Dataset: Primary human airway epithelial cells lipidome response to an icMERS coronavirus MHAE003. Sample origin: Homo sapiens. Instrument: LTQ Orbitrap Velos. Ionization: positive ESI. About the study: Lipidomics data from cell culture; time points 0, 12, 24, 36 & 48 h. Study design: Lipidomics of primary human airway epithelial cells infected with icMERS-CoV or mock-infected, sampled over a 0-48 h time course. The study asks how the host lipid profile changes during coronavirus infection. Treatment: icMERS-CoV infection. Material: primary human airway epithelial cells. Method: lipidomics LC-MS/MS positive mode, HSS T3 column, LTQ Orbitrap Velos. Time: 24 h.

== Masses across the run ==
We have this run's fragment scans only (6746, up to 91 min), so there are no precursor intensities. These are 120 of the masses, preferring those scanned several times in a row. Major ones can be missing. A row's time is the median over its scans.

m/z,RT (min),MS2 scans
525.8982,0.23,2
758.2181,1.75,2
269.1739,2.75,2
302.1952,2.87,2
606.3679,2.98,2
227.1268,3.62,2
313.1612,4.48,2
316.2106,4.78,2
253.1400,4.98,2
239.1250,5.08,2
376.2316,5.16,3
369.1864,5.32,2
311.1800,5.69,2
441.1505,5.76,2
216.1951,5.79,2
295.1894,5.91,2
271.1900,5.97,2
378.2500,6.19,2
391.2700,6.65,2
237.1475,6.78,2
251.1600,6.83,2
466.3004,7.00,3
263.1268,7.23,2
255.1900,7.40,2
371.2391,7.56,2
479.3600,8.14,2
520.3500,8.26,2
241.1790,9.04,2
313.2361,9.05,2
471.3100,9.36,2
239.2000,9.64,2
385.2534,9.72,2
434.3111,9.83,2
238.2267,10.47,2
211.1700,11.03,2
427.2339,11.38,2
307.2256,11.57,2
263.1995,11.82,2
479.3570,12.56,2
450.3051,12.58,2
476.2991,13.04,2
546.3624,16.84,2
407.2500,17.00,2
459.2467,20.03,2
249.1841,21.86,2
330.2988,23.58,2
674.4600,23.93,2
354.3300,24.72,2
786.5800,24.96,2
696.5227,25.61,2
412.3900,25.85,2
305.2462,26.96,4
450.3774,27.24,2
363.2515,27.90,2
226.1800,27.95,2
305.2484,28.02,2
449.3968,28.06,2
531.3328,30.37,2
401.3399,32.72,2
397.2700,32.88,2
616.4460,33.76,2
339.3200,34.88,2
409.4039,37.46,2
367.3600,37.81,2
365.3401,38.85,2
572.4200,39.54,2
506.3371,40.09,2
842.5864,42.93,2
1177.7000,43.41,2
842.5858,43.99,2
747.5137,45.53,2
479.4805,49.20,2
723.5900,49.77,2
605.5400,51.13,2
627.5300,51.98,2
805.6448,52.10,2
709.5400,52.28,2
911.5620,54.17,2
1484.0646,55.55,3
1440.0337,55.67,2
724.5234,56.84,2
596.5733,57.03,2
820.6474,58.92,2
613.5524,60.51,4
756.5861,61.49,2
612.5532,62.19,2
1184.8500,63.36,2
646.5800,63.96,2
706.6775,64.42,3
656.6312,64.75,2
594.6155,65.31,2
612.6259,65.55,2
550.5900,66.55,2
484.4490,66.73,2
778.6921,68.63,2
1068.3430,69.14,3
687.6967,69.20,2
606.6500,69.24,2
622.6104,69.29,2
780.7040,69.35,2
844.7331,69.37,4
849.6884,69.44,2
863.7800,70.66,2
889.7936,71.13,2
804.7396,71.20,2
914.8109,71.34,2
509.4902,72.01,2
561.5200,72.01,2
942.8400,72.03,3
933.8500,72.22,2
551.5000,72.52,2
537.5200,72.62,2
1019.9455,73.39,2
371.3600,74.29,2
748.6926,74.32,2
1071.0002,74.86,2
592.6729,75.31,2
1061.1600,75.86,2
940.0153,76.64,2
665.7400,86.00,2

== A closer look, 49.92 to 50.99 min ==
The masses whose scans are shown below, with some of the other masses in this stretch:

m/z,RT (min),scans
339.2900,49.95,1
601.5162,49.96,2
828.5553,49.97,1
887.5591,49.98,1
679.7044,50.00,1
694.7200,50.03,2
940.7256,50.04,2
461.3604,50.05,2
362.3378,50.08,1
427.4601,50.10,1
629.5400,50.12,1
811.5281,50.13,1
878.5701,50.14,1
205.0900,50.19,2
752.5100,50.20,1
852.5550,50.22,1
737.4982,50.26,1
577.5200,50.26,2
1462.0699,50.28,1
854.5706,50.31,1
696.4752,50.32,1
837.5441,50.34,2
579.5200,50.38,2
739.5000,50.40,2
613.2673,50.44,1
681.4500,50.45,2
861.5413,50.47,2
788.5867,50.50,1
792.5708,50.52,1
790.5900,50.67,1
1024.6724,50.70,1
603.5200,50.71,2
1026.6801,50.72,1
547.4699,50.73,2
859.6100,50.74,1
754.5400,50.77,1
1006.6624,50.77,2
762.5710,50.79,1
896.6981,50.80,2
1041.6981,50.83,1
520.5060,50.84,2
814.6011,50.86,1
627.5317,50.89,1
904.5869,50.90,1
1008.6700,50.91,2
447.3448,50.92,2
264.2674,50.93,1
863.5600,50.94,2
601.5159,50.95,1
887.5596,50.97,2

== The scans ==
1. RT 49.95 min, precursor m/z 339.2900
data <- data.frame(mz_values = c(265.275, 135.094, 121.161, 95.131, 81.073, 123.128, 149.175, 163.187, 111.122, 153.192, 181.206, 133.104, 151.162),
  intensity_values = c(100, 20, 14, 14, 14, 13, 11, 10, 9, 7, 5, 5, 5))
Best ion formula, uncertain: C21H39O3+. This scan alone may not settle the call.

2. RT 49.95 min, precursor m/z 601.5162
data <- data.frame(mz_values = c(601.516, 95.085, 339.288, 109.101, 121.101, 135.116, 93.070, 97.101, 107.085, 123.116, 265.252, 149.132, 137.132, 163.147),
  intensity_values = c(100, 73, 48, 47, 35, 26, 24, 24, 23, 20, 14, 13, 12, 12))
C39H69O4+; most likely C39H70O5 as [M+H-H2O]+. No structure assigned.
Assigned peaks:
- 601.516: C39H69O4+ (precursor)
- 339.288: C21H39O3+
- 265.252: C18H33O+
- 163.147: C12H19+
- 149.132: C11H17+
- 137.132: C10H17+
- 135.116: C10H15+
- 123.116: C9H15+
- 121.101: C9H13+
- 109.101: C8H13+
- 107.085: C8H11+
- 97.101: C7H13+
- 95.085: C7H11+
- 93.070: C7H9+

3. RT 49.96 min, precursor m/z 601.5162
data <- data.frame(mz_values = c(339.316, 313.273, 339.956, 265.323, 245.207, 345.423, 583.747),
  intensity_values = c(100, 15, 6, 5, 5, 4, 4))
Best ion formula, uncertain: C39H69O4+. Some main peaks are unassigned, so the spectrum may be mixed.

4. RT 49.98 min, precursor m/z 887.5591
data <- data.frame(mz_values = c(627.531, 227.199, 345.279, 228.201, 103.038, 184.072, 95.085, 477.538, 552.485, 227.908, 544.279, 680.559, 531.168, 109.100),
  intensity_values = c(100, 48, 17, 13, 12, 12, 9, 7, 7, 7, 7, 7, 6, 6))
C47H84O13P+; most likely C47H83O13P as [M+H]+. No structure assigned.
Assigned peaks:
- 627.531: C41H71O4+
- 477.538: C34H69+
- 345.279: C23H37O2+
- 227.199: C14H27O2+
- 109.100: C8H13+
- 103.038: C4H7O3+
- 95.085: C7H11+

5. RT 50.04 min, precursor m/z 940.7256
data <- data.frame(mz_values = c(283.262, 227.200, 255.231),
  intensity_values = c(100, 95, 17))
[M+NH4]+ of C50H98O14; a weak lead is CCCCCCCCCCCCCCCC(=O)OCCOCCOCCOCCOCCOCCOCCOCCOCCOCCOCCOC(=O)CCCCCCCCCCC or something close to it.
Assigned peaks:
- 283.262: C18H35O2+
- 255.231: C16H31O2+
- 227.200: C14H27O2+

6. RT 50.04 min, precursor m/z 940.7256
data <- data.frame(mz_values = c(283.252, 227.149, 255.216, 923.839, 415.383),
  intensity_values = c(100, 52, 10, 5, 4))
The ion is C50H102NO14+. This scan alone may not settle the call.

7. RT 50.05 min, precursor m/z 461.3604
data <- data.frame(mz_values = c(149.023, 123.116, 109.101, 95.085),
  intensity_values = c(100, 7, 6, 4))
C29H49O4+; most likely C29H48O4 as [M+H]+. No structure assigned.
Ranked candidates for C29H48O4 [M+H]+:
- 1-O-decyl 2-O-undecyl benzene-1,2-dicarboxylate, CCCCCCCCCCCOC(=O)c1ccccc1C(=O)OCCCCCCCCCC: 19%
- 2-henicosoxycarbonylbenzoic acid, CCCCCCCCCCCCCCCCCCCCCOC(=O)c1ccccc1C(=O)O: 7%
- 1-O-decyl 2-O-(9-methyldecyl) benzene-1,2-dicarboxylate, CCCCCCCCCCOC(=O)c1ccccc1C(=O)OCCCCCCCCC(C)C: 3%
- something else: 71%
Assigned peaks:
- 149.023: C8H5O3+
- 123.116: C9H15+
- 109.101: C8H13+
- 95.085: C7H11+

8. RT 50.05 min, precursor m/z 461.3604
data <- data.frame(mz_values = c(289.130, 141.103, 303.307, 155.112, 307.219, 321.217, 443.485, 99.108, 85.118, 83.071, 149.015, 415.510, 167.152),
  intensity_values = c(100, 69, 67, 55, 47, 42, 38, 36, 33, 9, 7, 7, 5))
The ion is C29H49O4+. This scan alone may not settle the call. Some main peaks are unassigned, so the spectrum may be mixed.

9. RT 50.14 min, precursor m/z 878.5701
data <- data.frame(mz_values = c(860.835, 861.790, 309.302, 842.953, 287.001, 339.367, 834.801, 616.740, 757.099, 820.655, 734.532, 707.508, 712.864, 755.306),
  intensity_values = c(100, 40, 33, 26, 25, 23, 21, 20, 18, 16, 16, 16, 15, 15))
Best ion formula, uncertain: C45H85NO13P+. Another ion of the same compound would help confirm this. Some main peaks are unassigned, so the spectrum may be mixed.

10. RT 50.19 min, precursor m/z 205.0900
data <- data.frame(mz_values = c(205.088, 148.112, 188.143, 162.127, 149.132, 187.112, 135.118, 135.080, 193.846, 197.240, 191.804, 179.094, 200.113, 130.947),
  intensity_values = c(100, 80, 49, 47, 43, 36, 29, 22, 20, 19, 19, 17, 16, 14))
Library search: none. No confident formula.

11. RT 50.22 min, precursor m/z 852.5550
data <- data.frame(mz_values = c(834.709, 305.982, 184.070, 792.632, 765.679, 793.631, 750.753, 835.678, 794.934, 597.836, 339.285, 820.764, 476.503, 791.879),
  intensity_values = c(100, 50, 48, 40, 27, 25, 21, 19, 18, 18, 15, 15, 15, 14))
Best ion formula, uncertain: C43H83NO13P+. Some main peaks are unassigned, so the spectrum may be mixed.

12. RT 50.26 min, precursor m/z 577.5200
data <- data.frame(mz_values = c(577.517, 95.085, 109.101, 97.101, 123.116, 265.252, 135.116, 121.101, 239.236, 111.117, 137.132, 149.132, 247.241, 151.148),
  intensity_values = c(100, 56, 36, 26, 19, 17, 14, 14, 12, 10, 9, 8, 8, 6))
The ion is C37H69O4+.
Assigned peaks:
- 577.517: C37H69O4+ (precursor)
- 265.252: C18H33O+
- 247.241: C18H31+
- 239.236: C16H31O+
- 151.148: C11H19+
- 149.132: C11H17+
- 137.132: C10H17+
- 135.116: C10H15+
- 123.116: C9H15+
- 121.101: C9H13+
- 111.117: C8H15+
- 109.101: C8H13+
- 97.101: C7H13+
- 95.085: C7H11+

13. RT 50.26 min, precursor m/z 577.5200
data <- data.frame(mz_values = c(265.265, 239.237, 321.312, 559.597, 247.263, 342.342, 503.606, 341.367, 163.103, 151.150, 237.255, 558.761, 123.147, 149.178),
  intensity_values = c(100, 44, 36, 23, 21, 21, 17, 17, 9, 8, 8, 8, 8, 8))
The ion is C37H69O4+. This scan alone may not settle the call.

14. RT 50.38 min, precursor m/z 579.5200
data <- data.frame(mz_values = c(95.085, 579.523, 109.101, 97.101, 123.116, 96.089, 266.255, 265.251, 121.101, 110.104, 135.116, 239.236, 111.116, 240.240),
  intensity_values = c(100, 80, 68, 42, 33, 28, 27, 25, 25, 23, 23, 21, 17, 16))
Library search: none. No confident formula. Small ions: 135.116 C10H15+, 123.116 C9H15+, 121.101 C9H13+, 111.116 C8H15+, 109.101 C8H13+, 97.101 C7H13+, 95.085 C7H11+.

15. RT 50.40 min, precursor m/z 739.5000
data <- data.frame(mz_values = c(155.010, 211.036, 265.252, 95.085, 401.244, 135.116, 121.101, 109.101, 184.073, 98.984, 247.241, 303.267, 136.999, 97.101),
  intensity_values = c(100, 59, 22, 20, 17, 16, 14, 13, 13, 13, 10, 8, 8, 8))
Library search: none. Ranked ion formulas (unconfirmed): C40H72N2O8P+ 0.10. Small ions: 135.116 C10H15+, 121.101 C9H13+, 109.101 C8H13+, 97.101 C7H13+, 95.085 C7H11+.

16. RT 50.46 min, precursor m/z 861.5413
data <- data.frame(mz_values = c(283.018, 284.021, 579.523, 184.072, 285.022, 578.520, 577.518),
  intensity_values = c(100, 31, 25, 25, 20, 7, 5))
Tentatively the lipid PI 34:0 (C43H83O13P, [M+Na]+).
Assigned peaks:
- 283.018: C6H13NaO9P+

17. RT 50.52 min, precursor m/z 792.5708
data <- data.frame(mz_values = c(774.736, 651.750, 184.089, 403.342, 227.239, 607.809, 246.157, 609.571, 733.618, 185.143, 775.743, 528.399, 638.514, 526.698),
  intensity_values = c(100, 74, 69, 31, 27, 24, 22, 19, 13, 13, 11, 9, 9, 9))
Best ion formula, uncertain: C42H83NO10P+. Some main peaks are unassigned, so the spectrum may be mixed.

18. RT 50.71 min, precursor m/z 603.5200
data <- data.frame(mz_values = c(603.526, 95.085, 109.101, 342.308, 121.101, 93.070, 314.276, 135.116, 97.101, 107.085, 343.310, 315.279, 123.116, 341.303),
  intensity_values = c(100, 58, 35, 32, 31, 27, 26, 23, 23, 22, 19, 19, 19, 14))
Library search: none. No confident formula. Small ions: 135.116 C10H15+, 123.116 C9H15+, 121.101 C9H13+, 109.101 C8H13+, 107.085 C8H11+, 97.101 C7H13+, 95.085 C7H11+, 93.070 C7H9+.

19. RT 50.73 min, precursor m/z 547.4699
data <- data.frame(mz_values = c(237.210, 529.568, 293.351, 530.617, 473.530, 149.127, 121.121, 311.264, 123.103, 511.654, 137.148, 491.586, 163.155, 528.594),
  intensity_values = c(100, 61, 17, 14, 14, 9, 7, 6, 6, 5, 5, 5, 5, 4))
The ion is C35H63O4+. This scan alone may not settle the call. Some main peaks are unassigned, so the spectrum may be mixed.

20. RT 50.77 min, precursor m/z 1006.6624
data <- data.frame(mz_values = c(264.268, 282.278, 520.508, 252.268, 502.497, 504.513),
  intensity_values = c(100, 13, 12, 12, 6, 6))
C52H96NO17+; most likely C52H97NO18 as [M+H-H2O]+. No structure assigned. Likely class: Sphingolipids.
Ranked candidates for C52H97NO18 [M+H-H2O]+:
- CCCCCCCCCCCCCC=CC(O)C(COC1OC(CO)C(OC2OC(CO)C(OC3OC(CO)C(O)C(O)C3O)C(O)C2O)C(O)C1O)NC(=O)CCCCCCCCCCCCCCC: 24%
- iGb3Cer d18:1/16:0, CCCCCCCCCCCCCC=CC(O)C(COC1OC(CO)C(OC2OC(CO)C(O)C(OC3OC(CO)C(O)C(O)C3O)C2O)C(O)C1O)NC(=O)CCCCCCCCCCCCCCC: 6%
- CCCCCCCCCCCCCC=CC(O)C(COC1OC(COC2OC(COC3OC(CO)C(O)C(O)C3O)C(O)C(O)C2O)C(O)C(O)C1O)NC(=O)CCCCCCCCCCCCCCC: 4%
- something else: 66%
Assigned peaks:
- 504.513: C34H66NO+
- 502.497: C34H64NO+
- 282.278: C18H36NO+
- 264.268: C18H34N+
- 252.268: C17H34N+

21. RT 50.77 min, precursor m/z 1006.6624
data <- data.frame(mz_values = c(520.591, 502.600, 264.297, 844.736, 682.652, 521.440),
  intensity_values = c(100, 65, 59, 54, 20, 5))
The ion is C52H96NO17+. This scan alone may not settle the call. Some main peaks are unassigned, so the spectrum may be mixed.

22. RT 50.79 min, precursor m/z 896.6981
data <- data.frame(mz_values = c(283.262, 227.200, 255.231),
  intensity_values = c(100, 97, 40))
[M+NH4]+ of C48H94O13; a weak lead is CCCCCCCCCCCCCCCC(=O)OCCOCCOCCOCCOCCOCCOCCOCCOCCOCCOC(=O)CCCCCCCCCCC or something close to it.
Assigned peaks:
- 283.262: C18H35O2+
- 255.231: C16H31O2+
- 227.200: C14H27O2+

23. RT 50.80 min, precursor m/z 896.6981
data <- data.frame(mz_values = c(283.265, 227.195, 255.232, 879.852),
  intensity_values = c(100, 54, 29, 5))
Best ion formula, uncertain: C48H98NO13+. This scan alone may not settle the call.

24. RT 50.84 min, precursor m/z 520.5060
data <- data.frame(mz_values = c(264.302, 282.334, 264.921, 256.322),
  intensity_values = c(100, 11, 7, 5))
The ion is C34H66NO2+. This scan alone may not settle the call. Some main peaks are unassigned, so the spectrum may be mixed.

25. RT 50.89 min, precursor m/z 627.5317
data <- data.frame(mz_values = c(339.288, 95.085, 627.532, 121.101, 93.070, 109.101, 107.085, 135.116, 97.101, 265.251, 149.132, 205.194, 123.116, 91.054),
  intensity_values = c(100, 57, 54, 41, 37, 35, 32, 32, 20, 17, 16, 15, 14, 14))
C41H71O4+; most likely C41H72O5 as [M+H-H2O]+. No structure assigned.
Assigned peaks:
- 627.532: C41H71O4+ (precursor)
- 339.288: C21H39O3+
- 265.251: C18H33O+
- 205.194: C15H25+
- 149.132: C11H17+
- 135.116: C10H15+
- 123.116: C9H15+
- 121.101: C9H13+
- 109.101: C8H13+
- 107.085: C8H11+
- 97.101: C7H13+
- 95.085: C7H11+
- 93.070: C7H9+
- 91.054: C7H7+

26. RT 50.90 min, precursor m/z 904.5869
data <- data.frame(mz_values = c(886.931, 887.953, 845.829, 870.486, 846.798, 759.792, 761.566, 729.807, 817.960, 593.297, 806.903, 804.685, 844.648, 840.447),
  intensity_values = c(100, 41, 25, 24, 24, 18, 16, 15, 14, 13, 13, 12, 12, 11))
Best ion formula, uncertain: C47H87NO13P+. Some main peaks are unassigned, so the spectrum may be mixed.

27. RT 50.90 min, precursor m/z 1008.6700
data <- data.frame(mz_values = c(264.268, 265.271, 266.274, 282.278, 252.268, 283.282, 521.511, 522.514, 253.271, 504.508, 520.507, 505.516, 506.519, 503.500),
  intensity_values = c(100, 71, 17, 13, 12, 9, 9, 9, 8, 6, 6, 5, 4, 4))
C52H96NO17+; most likely C52H97NO18 as [M+H-H2O]+. No structure assigned. The selected precursor is its M+2 isotope peak.

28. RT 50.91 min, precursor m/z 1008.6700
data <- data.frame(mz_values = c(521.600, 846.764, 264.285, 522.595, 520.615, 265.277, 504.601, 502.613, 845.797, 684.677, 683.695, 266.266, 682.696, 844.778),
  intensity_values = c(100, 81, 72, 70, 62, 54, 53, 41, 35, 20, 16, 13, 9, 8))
Best ion formula, uncertain: C52H96NO17+. The selected precursor is its M+2 isotope peak.

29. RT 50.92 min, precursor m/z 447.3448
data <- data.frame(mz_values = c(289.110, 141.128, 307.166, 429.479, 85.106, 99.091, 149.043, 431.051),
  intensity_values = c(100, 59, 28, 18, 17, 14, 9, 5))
Best ion formula, uncertain: C28H47O4+. Some main peaks are unassigned, so the spectrum may be mixed.

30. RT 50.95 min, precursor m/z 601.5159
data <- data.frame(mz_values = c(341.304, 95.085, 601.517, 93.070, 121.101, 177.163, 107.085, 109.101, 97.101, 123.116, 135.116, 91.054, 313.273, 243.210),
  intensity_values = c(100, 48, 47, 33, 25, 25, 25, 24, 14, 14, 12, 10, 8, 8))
Best ion formula, uncertain: C39H69O4+.
Assigned peaks:
- 601.517: C39H69O4+ (precursor)
- 341.304: C21H41O3+
- 313.273: C19H37O3+
- 243.210: C18H27+
- 177.163: C13H21+
- 135.116: C10H15+
- 123.116: C9H15+
- 121.101: C9H13+
- 109.101: C8H13+
- 107.085: C8H11+
- 97.101: C7H13+
- 95.085: C7H11+
- 93.070: C7H9+
- 91.054: C7H7+

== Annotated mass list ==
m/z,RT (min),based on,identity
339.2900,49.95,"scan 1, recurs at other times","tentatively C21H39O3+ (perhaps background, or a peak's tail)"
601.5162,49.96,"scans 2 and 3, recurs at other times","probably C39H70O5 [M+H-H2O]+ (perhaps background, or a peak's tail)"
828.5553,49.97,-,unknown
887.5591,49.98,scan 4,probably C47H83O13P [M+H]+
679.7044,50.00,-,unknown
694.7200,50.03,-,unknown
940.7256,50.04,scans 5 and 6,"tentatively CCCCCCCCCCCCCCCC(=O)OCCOCCOCCOCCOCCOCCOCCOCCOCCOCCOCCOC(=O)CCCCCCCCCCC or an isomer, C50H98O14 [M+NH4]+, usually a lab contaminant"
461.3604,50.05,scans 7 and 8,probably C29H48O4 [M+H]+
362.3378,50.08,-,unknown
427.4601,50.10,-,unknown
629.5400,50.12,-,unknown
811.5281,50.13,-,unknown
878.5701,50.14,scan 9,tentatively C45H85NO13P+ (the spectrum may be mixed)
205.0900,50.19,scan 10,unknown
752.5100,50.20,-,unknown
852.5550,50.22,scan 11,tentatively C43H83NO13P+ (the spectrum may be mixed)
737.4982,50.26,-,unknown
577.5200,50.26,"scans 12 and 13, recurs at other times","C37H69O4+ (perhaps background, or a peak's tail)"
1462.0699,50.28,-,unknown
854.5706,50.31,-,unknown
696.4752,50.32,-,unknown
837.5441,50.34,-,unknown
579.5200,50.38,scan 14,unknown
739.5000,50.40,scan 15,unknown
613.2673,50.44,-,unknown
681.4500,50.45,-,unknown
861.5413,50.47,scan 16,"tentatively PI 34:0, C43H83O13P [M+Na]+"
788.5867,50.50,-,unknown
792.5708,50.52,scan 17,tentatively C42H83NO10P+ (the spectrum may be mixed)
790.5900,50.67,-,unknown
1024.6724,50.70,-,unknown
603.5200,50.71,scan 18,unknown
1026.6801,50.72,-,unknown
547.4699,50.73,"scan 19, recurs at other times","probably C35H63O4+ (the spectrum may be mixed) (perhaps background, or a peak's tail)"
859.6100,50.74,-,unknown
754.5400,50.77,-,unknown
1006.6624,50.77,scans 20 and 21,probably C52H97NO18 [M+H-H2O]+
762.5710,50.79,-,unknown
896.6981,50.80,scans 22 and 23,"tentatively CCCCCCCCCCCCCCCC(=O)OCCOCCOCCOCCOCCOCCOCCOCCOCCOCCOC(=O)CCCCCCCCCCC or an isomer, C48H94O13 [M+NH4]+, usually a lab contaminant"
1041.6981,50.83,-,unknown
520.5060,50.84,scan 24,probably C34H66NO2+ (the spectrum may be mixed)
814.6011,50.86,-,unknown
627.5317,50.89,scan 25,probably C41H72O5 [M+H-H2O]+
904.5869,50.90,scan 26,tentatively C47H87NO13P+ (the spectrum may be mixed)
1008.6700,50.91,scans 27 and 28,perhaps an isotope peak of C52H96NO17+
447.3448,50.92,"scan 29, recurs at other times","tentatively C28H47O4+ (the spectrum may be mixed) (perhaps background, or a peak's tail)"
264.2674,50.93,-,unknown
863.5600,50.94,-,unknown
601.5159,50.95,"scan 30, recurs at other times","tentatively C39H69O4+ (perhaps background, or a peak's tail)"
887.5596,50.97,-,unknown